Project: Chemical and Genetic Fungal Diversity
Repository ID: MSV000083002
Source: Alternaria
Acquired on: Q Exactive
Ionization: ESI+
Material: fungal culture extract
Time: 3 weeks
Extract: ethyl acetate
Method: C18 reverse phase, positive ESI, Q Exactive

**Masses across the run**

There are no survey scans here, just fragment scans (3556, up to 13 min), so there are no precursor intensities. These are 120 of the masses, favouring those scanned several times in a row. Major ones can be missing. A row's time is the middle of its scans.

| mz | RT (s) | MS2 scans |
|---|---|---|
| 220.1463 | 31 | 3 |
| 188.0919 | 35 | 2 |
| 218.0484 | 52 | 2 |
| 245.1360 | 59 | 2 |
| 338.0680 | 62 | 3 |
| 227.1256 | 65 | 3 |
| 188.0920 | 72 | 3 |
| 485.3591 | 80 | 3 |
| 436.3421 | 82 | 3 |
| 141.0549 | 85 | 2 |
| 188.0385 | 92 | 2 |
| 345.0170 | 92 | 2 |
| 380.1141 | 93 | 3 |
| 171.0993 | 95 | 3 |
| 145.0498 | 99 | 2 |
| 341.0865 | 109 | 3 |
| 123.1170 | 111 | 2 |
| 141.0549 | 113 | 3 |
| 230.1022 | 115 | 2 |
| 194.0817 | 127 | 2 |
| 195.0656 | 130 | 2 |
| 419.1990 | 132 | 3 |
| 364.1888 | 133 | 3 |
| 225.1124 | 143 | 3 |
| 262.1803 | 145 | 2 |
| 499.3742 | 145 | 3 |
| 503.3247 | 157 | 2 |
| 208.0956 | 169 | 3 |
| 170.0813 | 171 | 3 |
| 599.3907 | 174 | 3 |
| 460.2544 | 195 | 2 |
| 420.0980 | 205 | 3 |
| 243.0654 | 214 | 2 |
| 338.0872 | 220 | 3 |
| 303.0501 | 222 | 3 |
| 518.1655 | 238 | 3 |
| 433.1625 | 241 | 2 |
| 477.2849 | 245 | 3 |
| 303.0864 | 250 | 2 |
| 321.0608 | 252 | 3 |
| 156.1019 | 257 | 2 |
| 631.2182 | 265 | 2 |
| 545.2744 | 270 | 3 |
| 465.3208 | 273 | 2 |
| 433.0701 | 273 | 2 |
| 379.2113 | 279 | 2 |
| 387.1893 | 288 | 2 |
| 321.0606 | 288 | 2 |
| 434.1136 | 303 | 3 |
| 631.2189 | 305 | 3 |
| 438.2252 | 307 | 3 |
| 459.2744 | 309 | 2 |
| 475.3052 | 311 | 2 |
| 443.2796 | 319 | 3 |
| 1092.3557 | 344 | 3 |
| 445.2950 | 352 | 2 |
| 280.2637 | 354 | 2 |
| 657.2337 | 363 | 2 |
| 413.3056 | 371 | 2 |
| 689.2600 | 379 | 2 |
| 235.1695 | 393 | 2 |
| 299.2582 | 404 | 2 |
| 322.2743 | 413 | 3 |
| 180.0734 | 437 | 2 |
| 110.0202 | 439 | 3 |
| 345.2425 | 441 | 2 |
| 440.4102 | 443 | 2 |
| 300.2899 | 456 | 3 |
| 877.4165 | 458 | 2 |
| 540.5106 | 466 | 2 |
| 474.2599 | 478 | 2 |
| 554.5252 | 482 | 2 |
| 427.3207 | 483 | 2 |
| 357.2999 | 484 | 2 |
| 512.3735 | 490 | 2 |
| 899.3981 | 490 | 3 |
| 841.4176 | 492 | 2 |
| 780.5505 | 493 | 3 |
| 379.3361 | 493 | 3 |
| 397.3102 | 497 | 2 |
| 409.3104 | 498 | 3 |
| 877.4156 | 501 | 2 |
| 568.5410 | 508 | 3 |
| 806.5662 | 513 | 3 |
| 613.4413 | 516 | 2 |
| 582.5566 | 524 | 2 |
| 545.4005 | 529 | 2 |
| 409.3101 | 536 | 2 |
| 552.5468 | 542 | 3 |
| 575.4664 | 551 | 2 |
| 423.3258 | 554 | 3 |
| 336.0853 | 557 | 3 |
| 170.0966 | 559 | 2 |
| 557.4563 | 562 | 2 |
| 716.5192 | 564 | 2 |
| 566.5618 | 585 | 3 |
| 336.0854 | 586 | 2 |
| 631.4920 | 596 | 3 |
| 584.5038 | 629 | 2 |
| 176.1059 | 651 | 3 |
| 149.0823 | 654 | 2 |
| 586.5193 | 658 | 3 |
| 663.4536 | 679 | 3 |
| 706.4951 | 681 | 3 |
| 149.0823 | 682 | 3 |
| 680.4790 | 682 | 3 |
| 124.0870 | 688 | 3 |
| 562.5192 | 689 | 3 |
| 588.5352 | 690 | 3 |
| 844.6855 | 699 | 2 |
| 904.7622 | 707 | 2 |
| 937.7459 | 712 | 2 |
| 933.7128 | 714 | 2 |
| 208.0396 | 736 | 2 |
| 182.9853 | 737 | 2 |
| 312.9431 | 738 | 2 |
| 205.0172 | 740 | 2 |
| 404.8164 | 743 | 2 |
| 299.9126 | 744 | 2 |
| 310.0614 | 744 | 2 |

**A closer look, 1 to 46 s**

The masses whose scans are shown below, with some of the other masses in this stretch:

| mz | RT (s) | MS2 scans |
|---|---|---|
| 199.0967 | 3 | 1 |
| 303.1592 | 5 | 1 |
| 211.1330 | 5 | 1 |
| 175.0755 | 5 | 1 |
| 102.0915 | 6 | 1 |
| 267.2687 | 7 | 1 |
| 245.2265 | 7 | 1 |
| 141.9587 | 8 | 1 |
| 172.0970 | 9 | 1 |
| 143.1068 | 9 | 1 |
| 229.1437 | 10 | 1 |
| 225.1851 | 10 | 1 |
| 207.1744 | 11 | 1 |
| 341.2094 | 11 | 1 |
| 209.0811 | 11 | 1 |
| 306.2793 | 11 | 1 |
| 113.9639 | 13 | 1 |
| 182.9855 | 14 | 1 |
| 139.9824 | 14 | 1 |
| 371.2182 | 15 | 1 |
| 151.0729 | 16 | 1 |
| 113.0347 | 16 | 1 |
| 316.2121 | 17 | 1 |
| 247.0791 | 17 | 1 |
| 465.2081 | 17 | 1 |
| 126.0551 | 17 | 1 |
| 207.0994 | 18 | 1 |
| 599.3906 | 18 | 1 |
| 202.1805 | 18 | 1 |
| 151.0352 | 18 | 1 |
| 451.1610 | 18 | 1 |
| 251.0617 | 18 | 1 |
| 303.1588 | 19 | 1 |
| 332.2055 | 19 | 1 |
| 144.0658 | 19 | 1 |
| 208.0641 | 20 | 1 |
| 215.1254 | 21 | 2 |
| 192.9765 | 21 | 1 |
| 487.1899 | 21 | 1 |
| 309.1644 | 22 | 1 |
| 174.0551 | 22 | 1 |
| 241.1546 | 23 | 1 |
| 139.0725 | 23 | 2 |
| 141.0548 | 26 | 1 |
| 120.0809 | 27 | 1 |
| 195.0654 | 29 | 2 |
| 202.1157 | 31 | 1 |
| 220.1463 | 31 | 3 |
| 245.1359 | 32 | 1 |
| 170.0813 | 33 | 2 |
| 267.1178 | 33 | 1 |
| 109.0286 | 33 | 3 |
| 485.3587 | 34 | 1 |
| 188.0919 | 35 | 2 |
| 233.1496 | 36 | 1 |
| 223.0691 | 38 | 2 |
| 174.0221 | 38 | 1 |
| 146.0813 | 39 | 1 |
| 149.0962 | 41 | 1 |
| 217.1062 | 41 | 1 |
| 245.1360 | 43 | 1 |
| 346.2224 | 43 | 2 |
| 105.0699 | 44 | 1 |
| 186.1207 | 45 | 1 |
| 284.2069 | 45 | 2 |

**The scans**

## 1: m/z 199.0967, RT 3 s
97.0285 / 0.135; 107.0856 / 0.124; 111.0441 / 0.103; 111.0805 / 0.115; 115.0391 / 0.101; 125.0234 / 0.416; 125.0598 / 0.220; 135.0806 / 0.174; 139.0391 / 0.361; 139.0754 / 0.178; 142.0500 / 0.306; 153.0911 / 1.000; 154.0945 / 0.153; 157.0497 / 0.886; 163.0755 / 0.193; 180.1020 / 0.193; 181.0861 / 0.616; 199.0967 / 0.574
Ion C10H15O4+, likely [M+H]+ of C10H14O4; structure open. Estimated probability 0.96.
Fragment ions: 199.0967 = C10H15O4+ precursor; 181.0861 = C10H13O3+; 163.0755 = C10H11O2+; 157.0497 = C7H9O4+; 153.0911 = C9H13O2+; 139.0754 = C8H11O2+; 139.0391 = C7H7O3+; 135.0806 = C9H11O+; 125.0598 = C7H9O2+; 125.0234 = C6H5O3+; 115.0391 = C5H7O3+; 111.0805 = C7H11O+; 111.0441 = C6H7O2+; 107.0856 = C8H11+; 97.0285 = C5H5O2+

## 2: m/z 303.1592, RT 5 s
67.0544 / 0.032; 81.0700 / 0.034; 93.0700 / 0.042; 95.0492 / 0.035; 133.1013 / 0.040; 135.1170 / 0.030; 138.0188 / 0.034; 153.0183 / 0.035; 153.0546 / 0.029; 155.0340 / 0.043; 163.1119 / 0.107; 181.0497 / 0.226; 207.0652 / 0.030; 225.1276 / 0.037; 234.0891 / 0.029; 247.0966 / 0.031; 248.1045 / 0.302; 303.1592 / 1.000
Ion formula C18H23O4+; adduct and structure open. Estimated probability 0.99.
Fragment ions: 303.1592 = C18H23O4+ precursor; 248.1045 = C14H16O4+•; 247.0966 = C14H15O4+; 225.1276 = C16H17O+; 207.0652 = C11H11O4+; 181.0497 = C9H9O4+; 163.1119 = C11H15O+; 155.0340 = C7H7O4+; 153.0546 = C8H9O3+; 153.0183 = C7H5O4+; 135.1170 = C10H15+; 133.1013 = C10H13+; 95.0492 = C6H7O+; 93.0700 = C7H9+; 81.0700 = C6H9+; 67.0544 = C5H7+

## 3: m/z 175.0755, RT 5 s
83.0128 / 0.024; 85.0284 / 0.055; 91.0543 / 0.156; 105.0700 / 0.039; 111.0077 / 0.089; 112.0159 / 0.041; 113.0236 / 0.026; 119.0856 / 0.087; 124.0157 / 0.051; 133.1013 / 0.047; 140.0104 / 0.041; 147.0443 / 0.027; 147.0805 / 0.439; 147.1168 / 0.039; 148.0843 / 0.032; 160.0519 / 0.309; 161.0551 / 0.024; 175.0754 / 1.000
Ion formula C11H11O2+; adduct and structure open. Estimated probability 1.00.
Fragment ions: 175.0754 = C11H11O2+ precursor; 160.0519 = C10H8O2+•; 147.0805 = C10H11O+; 147.0443 = C9H7O2+; 119.0856 = C9H11+; 105.0700 = C8H9+; 91.0543 = C7H7+; 85.0284 = C4H5O2+; 83.0128 = C4H3O2+

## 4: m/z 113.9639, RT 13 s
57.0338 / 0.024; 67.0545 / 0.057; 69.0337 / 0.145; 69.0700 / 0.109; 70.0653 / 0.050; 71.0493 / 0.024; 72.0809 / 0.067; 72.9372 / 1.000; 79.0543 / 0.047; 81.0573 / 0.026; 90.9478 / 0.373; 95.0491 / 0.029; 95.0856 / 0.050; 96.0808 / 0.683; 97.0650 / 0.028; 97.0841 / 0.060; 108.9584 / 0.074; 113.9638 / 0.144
Probably not a sample metabolite as such: iron adduct ion, FeC2H4NO+. A better scan would help confirm this. Estimated probability 0.95.

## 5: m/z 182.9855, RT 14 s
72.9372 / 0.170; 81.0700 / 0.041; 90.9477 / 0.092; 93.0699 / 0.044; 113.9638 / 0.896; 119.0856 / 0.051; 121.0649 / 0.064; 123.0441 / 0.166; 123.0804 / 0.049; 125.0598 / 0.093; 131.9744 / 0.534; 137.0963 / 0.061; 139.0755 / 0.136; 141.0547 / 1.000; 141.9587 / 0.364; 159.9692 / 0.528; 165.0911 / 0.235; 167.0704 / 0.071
Probably not a sample metabolite as such: iron adduct ion, FeC5H7N2O2+. Estimated probability 0.80.

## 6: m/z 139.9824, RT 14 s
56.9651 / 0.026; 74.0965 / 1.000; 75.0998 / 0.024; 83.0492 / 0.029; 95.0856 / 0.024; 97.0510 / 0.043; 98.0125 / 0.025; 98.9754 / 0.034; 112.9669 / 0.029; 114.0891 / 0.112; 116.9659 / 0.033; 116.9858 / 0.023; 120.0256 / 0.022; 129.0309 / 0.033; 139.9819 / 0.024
Reads as inorganic or metal-containing ion. A better scan would help confirm this. Estimated probability 0.78.

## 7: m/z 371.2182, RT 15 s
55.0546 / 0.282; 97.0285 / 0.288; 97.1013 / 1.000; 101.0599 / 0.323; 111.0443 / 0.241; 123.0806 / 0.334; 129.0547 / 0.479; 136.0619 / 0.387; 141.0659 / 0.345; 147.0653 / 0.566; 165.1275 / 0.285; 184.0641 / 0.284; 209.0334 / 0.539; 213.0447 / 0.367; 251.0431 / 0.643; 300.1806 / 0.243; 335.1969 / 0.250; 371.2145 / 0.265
Best ion formula, uncertain: C18H31N2O6+. Another ion of the same compound would help confirm this. Estimated probability 0.85.
Fragment ions: 371.2145 = C18H31N2O6+ precursor; 335.1969 = C18H27N2O4+; 300.1806 = C15H26NO5+; 184.0641 = C11H8N2O+•; 165.1275 = C11H17O+; 147.0653 = C6H11O4+; 141.0659 = C6H9N2O2+; 129.0547 = C6H9O3+; 123.0806 = C8H11O+; 111.0443 = C6H7O2+; 101.0599 = C5H9O2+; 97.1013 = C7H13+; 97.0285 = C5H5O2+; 55.0546 = C4H7+

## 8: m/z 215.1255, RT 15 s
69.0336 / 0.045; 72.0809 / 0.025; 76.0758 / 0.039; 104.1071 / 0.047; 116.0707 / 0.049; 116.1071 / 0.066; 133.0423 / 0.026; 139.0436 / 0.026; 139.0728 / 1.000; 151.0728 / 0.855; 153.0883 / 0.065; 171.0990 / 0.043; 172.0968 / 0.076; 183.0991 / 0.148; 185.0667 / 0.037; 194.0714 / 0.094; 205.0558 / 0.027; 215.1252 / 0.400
[M+H]+ of C7H14N6O2; best candidate, uncertain: 2-N,4-N-bis(methoxymethyl)-1,3,5-triazine-2,4,6-triamine, COCNc1nc(N)nc(NCOC)n1. Estimated probability 0.66. Likely class: Triazines.
Candidates for C7H14N6O2 [M+H]+, with the chance of each: 66% 2-N,4-N-bis(methoxymethyl)-1,3,5-triazine-2,4,6-triamine, COCNc1nc(N)nc(NCOC)n1; 10% 2-N,2-N-bis(methoxymethyl)-1,3,5-triazine-2,4,6-triamine, COCN(COC)c1nc(N)nc(N)n1; 24% none of these
Fragment ions: 215.1252 = C7H15N6O2+ precursor; 183.0991 = C6H11N6O+

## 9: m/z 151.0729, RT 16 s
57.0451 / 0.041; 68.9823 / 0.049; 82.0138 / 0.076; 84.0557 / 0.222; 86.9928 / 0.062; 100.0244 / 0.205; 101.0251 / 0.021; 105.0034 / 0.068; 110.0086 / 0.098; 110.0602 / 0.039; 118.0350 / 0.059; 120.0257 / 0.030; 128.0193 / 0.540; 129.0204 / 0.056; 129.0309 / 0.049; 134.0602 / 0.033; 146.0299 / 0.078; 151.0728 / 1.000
Fragments with one fitting formula: 110.0602 C6H8NO+, 84.0557 C3H6N3+, 57.0451 C2H5N2+.

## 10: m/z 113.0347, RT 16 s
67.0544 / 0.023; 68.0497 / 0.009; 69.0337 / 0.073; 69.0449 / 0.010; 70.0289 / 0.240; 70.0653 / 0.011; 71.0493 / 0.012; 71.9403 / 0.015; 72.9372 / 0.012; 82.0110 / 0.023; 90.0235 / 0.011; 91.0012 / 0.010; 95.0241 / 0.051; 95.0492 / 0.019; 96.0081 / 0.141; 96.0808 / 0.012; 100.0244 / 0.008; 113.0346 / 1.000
Likely Uracil, O=c1cc[nH]c(=O)[nH]1 (C4H4N2O2, [M+H]+). Estimated probability 0.78. Likely class: Diazines.
Candidates for C4H4N2O2 [M+H]+, with the chance of each: 78% Uracil, O=c1cc[nH]c(=O)[nH]1; 22% none of these
Fragment ions: 113.0346 = C4H5N2O2+ precursor; 96.0081 = C4H2NO2+; 95.0241 = C4H3N2O+; 70.0289 = C3H4NO+; 69.0449 = C3H5N2+

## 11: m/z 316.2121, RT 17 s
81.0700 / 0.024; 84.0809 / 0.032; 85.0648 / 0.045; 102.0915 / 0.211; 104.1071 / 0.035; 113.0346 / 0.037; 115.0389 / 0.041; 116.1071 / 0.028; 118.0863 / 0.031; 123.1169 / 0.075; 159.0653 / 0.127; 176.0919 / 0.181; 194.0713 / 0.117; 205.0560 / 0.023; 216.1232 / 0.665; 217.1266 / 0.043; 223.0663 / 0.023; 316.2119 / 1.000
[M+H]+ of C16H29NO5; best candidate, uncertain: COC(=O)CCC(=O)OCCN1C(C)(C)CC(O)CC1(C)C. Estimated probability 0.63.
Candidates for C16H29NO5 [M+H]+, with the chance of each: 63% COC(=O)CCC(=O)OCCN1C(C)(C)CC(O)CC1(C)C; 6% C=C(CC(=O)OC)OOCCN1C(C)(C)CC(O)CC1(C)C; 3% COC(=O)CCC(=O)OCCN1C(C)(C)CCC(O)C1(C)C; 28% none of these
Fragment ions: 316.2119 = C16H30NO5+ precursor; 216.1232 = C10H18NO4+; 176.0919 = C7H14NO4+; 159.0653 = C7H11O4+; 123.1169 = C9H15+; 118.0863 = C5H12NO2+; 116.1071 = C6H14NO+; 115.0389 = C5H7O3+; 104.1071 = C5H14NO+; 102.0915 = C5H12NO+; 85.0648 = C5H9O+; 84.0809 = C5H10N+

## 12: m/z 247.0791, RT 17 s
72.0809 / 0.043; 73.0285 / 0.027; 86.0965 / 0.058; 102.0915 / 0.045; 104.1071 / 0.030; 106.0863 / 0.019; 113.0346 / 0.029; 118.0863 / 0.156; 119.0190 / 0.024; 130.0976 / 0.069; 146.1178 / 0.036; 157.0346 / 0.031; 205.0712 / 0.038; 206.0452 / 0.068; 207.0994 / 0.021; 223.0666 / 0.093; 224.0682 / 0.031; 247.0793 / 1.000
Fragments with one fitting formula: 113.0346 C4H5N2O2+, 73.0285 C3H5O2+, 72.0809 C4H10N+.

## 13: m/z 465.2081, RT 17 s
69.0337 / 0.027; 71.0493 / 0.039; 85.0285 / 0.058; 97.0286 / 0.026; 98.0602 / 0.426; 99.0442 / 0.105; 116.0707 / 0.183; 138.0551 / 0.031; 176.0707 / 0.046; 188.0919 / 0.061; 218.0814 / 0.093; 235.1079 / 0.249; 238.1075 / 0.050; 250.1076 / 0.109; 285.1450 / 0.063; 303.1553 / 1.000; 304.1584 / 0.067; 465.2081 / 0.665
Tentatively COC1=C(NC(CCC(N)=O)COC2OC(CO)C(O)C(O)C2O)CC(O)(CO)CC1=O or a related isomer (C19H32N2O11, [M+H]+). Estimated probability 0.52.
Candidates for C19H32N2O11 [M+H]+, with the chance of each: 26% COC1=C(NC(CCC(N)=O)COC2OC(CO)C(O)C(O)C2O)CC(O)(CO)CC1=O; 13% COC1=C(NC(CCC(N)=O)COC2C(CO)OC(O)C(O)C2O)CC(O)(CO)CC1=O; 61% none of these
Fragment ions: 465.2081 = C19H33N2O11+ precursor; 303.1553 = C13H23N2O6+; 285.1450 = C13H21N2O5+; 250.1076 = C13H16NO4+; 238.1075 = C12H16NO4+; 235.1079 = C12H15N2O3+; 218.0814 = C12H12NO3+; 188.0919 = C8H14NO4+; 176.0707 = C10H10NO2+; 116.0707 = C5H10NO2+; 99.0442 = C5H7O2+; 98.0602 = C5H8NO+; 85.0285 = C4H5O2+

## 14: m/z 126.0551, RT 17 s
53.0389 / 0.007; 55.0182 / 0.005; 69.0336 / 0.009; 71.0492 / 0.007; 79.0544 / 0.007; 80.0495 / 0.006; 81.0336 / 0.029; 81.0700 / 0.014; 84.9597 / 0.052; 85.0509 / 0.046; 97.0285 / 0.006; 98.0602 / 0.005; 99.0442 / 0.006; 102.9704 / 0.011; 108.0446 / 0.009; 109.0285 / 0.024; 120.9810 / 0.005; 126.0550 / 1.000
Ion C6H8NO2+, likely [M+H]+ of C6H7NO2; structure open.

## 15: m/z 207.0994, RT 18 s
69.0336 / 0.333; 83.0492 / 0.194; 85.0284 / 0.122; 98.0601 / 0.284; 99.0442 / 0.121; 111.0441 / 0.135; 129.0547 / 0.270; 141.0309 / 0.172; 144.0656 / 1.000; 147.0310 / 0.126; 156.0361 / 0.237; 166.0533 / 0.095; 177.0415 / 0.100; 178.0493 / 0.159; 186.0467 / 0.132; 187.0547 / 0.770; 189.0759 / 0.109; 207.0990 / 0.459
Best ion formula, uncertain: C10H16NaO3+. Another ion of the same compound would help confirm this. Much of the strong signal is not assigned to this ion.

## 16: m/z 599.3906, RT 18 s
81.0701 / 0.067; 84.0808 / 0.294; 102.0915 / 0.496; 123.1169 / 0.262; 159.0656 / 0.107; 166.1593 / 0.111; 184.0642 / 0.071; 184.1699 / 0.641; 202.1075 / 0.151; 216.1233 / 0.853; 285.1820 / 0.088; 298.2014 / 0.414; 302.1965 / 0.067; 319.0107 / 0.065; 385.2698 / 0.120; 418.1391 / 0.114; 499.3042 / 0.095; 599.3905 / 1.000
Best ion formula, uncertain: C31H55N2O9+. Estimated probability 0.67.
Fragment ions: 599.3905 = C31H55N2O9+ precursor; 385.2698 = C20H37N2O5+; 302.1965 = C15H28NO5+; 298.2014 = C16H28NO4+; 285.1820 = C14H25N2O4+; 216.1233 = C10H18NO4+; 202.1075 = C9H16NO4+; 184.1699 = C11H22NO+; 166.1593 = C11H20N+; 159.0656 = C7H11O4+; 123.1169 = C9H15+; 102.0915 = C5H12NO+; 84.0808 = C5H10N+; 81.0701 = C6H9+

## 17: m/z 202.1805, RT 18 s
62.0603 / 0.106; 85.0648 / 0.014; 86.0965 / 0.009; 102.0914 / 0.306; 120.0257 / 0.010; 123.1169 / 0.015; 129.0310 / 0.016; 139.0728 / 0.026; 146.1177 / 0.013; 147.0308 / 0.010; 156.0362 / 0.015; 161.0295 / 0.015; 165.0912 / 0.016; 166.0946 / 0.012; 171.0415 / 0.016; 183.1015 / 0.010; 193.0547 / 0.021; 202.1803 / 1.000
Tentatively 4-Hydroxy-1-(2-hydroxyethyl)-2,2,6,6-tetramethylpiperidine, CC1(C)CC(O)CC(C)(C)N1CCO or a related isomer (C11H23NO2, [M+H]+). A better scan would help confirm this. Estimated probability 0.69.
Candidates for C11H23NO2 [M+H]+, with the chance of each: 46% 4-Hydroxy-1-(2-hydroxyethyl)-2,2,6,6-tetramethylpiperidine, CC1(C)CC(O)CC(C)(C)N1CCO; 54% none of these
Fragment ions: 202.1803 = C11H24NO2+ precursor; 146.1177 = C7H16NO2+; 123.1169 = C9H15+; 102.0914 = C5H12NO+; 85.0648 = C5H9O+; 62.0603 = C2H8NO+

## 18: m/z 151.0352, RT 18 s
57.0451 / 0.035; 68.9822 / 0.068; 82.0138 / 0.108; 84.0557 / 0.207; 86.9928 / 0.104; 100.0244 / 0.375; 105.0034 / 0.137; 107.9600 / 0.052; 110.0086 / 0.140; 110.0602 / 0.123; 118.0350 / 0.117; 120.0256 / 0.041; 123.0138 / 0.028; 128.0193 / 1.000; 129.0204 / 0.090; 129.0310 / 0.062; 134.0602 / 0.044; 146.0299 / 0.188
Probably not a sample metabolite as such: magnesium adduct ion, MgC5H7N2O2+. A better scan would help confirm this. Estimated probability 0.77.

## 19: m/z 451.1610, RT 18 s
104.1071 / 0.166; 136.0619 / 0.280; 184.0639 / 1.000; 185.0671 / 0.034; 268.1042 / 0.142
Fragments with one fitting formula: 136.0619 C5H6N5+, 104.1071 C5H14NO+.

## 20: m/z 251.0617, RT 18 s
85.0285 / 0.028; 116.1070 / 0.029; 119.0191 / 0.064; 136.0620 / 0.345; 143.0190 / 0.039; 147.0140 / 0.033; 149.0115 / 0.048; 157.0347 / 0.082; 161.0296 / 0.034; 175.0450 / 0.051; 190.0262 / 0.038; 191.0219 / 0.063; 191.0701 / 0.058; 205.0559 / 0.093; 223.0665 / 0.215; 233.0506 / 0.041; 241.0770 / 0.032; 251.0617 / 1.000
Mass differences fit H2O to 233.0506, CO to 223.0665, CH2O2 to 205.0559, C5H8O4 to 119.0191.

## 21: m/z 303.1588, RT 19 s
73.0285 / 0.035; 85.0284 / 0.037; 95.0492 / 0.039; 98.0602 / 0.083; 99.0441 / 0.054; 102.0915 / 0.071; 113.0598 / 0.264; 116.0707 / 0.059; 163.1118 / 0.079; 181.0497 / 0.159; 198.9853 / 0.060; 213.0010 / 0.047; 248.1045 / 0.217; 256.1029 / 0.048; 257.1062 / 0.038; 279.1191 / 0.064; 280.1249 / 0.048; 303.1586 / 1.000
Ion C18H23O4+, likely [M+H]+ of C18H22O4; structure open. A better scan would help confirm this. Estimated probability 0.70.
Candidates for C18H22O4 [M+H]+, with the chance of each: 18% prosolanapyrone III, CC=CC=CCCCCC=Cc1cc(OC)c(C=O)c(=O)o1; 17% Solanapyrone A, COc1cc(C2C(C)C=CC3CCCCC32)oc(=O)c1C=O; 3% C=C1CCC(=C(C)C)CC1CC1=C(O)C(=O)C(OC)=CC1=O; 62% none of these
Fragment ions: 303.1586 = C18H23O4+ precursor; 248.1045 = C14H16O4+•; 181.0497 = C9H9O4+; 163.1118 = C11H15O+; 113.0598 = C6H9O2+; 99.0441 = C5H7O2+; 95.0492 = C6H7O+; 85.0284 = C4H5O2+; 73.0285 = C3H5O2+

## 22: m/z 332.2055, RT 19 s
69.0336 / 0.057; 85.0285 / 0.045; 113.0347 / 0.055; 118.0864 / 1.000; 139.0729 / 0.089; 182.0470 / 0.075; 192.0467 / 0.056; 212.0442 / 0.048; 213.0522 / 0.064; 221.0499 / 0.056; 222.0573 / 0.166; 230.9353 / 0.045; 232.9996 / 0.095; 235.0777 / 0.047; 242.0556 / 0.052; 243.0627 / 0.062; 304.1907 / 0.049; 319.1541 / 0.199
Best ion formula, uncertain: C16H30NO6+. A better scan would help confirm this. Estimated probability 0.65.
Fragment ions: 85.0285 = C4H5O2+; 69.0336 = C4H5O+

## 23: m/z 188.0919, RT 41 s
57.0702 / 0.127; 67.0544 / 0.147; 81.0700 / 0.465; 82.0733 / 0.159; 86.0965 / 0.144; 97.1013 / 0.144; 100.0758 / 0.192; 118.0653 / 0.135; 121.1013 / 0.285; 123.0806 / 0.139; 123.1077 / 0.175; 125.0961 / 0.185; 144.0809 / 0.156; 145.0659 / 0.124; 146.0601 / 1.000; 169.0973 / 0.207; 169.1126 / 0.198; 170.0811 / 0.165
Ion C8H14NO4+, likely [M+H]+ of C8H13NO4; structure open.

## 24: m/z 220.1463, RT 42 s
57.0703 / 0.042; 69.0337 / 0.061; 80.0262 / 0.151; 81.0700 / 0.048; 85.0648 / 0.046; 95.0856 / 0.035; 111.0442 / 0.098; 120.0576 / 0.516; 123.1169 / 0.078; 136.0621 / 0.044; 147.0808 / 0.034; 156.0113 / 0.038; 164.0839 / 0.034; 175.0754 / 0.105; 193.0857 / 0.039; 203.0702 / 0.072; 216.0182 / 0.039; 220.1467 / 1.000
Ion C11H23ClNO+, likely [M+H]+ of C11H22ClNO; structure open. Estimated probability 0.81.
Candidates for C11H22ClNO [M+H]+, with the chance of each: 17% CC1(C)CC(O)CC(C)(C)N1CCCl (in silico); 83% none of these
Fragment ions: 220.1467 = C11H23ClNO+ precursor; 164.0839 = C7H15ClNO+; 123.1169 = C9H15+; 120.0576 = C5H11ClN+; 95.0856 = C7H11+; 85.0648 = C5H9O+; 81.0700 = C6H9+; 80.0262 = C2H7ClN+; 69.0337 = C4H5O+; 57.0703 = C4H9+

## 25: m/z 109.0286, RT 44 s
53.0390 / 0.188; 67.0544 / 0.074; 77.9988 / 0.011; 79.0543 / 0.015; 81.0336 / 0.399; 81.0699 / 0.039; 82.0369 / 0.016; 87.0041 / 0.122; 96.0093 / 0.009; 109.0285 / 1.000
Tentatively 5-Hydroxymethyl-2-furancarboxaldehyde, O=Cc1ccc(CO)o1 or a related isomer (C6H6O3, [M+H-H2O]+). Estimated probability 0.55.
Candidates, with the chance of each: 27% 5-Hydroxymethyl-2-furancarboxaldehyde, O=Cc1ccc(CO)o1 as [M+H-H2O]+; 4% 1,4-benzoquinone, O=C1C=CC(=O)C=C1 as [M+H]+; 69% none of these
Fragment ions: 109.0285 = C6H5O2+ precursor; 81.0336 = C5H5O+; 53.0390 = C4H5+

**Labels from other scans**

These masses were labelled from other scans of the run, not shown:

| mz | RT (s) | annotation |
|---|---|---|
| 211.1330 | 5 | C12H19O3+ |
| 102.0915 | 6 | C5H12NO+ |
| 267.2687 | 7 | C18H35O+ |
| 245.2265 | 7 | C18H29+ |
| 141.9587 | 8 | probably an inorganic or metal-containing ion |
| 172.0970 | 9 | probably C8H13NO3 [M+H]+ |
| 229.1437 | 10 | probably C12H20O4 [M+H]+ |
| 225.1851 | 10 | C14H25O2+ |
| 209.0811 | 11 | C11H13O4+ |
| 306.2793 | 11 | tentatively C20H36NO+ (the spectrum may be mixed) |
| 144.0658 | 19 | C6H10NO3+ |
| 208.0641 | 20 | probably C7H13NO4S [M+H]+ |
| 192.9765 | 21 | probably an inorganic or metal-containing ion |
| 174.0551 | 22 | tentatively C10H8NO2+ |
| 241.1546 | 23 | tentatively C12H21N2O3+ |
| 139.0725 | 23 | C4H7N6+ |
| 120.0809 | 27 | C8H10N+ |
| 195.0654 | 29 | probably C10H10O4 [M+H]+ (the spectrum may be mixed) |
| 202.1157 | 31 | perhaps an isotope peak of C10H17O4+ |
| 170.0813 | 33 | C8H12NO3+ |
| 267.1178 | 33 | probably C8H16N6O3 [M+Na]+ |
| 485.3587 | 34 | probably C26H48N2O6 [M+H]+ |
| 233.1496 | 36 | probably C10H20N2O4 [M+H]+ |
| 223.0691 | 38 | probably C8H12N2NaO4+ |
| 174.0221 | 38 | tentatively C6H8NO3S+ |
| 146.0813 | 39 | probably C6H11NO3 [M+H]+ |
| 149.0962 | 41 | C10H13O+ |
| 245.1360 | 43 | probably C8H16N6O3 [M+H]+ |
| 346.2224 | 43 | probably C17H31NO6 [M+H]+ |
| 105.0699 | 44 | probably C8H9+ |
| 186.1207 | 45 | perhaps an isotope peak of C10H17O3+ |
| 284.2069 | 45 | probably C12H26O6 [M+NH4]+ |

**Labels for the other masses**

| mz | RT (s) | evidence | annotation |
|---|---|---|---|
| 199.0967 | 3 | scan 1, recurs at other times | probably C10H14O4 [M+H]+ (perhaps background, or a peak's tail) |
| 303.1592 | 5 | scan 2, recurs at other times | C18H23O4+ (perhaps background, or a peak's tail) |
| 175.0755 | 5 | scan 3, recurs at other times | C11H11O2+ (perhaps background, or a peak's tail) |
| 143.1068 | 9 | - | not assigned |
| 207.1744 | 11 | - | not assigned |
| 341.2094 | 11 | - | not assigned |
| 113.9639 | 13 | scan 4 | probably an iron adduct ion |
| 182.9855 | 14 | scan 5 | probably an iron adduct ion |
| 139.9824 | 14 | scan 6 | probably an inorganic or metal-containing ion |
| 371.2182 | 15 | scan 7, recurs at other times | tentatively C18H31N2O6+ (perhaps background, or a peak's tail) |
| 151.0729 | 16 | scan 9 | not assigned |
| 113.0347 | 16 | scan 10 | likely Uracil, C4H4N2O2 [M+H]+ |
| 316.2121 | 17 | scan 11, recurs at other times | tentatively COC(=O)CCC(=O)OCCN1C(C)(C)CC(O)CC1(C)C, C16H29NO5 [M+H]+, usually a lab contaminant (perhaps background, or a peak's tail) |
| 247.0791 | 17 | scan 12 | not assigned |
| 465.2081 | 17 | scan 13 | tentatively COC1=C(NC(CCC(N)=O)COC2OC(CO)C(O)C(O)C2O)CC(O)(CO)CC1=O or an isomer, C19H32N2O11 [M+H]+ |
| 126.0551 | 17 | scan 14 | probably C6H7NO2 [M+H]+ |
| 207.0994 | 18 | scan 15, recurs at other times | tentatively C10H16NaO3+ (the spectrum may be mixed) (perhaps background, or a peak's tail) |
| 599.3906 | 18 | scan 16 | tentatively C31H55N2O9+ |
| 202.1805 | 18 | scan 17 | tentatively 4-Hydroxy-1-(2-hydroxyethyl)-2,2,6,6-tetramethylpiperidine or an isomer, C11H23NO2 [M+H]+, usually a lab contaminant |
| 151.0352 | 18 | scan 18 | probably a magnesium adduct ion |
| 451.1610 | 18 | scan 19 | not assigned |
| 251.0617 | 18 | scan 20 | not assigned |
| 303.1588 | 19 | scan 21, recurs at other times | probably C18H22O4 [M+H]+ (perhaps background, or a peak's tail) |
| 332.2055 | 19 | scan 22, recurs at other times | tentatively C16H30NO6+ (perhaps background, or a peak's tail) |
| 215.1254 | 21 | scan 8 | tentatively 2-N,4-N-bis(methoxymethyl)-1,3,5-triazine-2,4,6-triamine, C7H14N6O2 [M+H]+, usually a lab contaminant |
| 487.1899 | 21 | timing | probably [M+Na]+ of the molecule that gives 465.2081 (C19H32N2O11) |
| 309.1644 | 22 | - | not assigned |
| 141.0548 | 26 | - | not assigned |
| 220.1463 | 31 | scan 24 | probably C11H22ClNO [M+H]+ |
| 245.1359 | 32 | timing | probably [M+H]+ of the molecule that gives 267.1178 (C8H16N6O3) |
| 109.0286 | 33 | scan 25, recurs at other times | tentatively 5-Hydroxymethyl-2-furancarboxaldehyde or an isomer, C6H6O3 [M+H-H2O]+ (perhaps background, or a peak's tail) |
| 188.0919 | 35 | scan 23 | probably C8H13NO4 [M+H]+ |
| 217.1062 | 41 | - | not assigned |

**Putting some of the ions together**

- At 17 s, 2 masses probably come from one molecule, tentatively COC1=C(NC(CCC(N)=O)COC2OC(CO)C(O)C(O)C2O)CC(O)(CO)CC1=O or an isomer (C19H32N2O11): 465.2081 [M+H]+ and 487.1899 [M+Na]+.
- At 33 s, 2 masses probably come from one molecule, C8H16N6O3: 267.1178 [M+Na]+ and 245.1359 [M+H]+.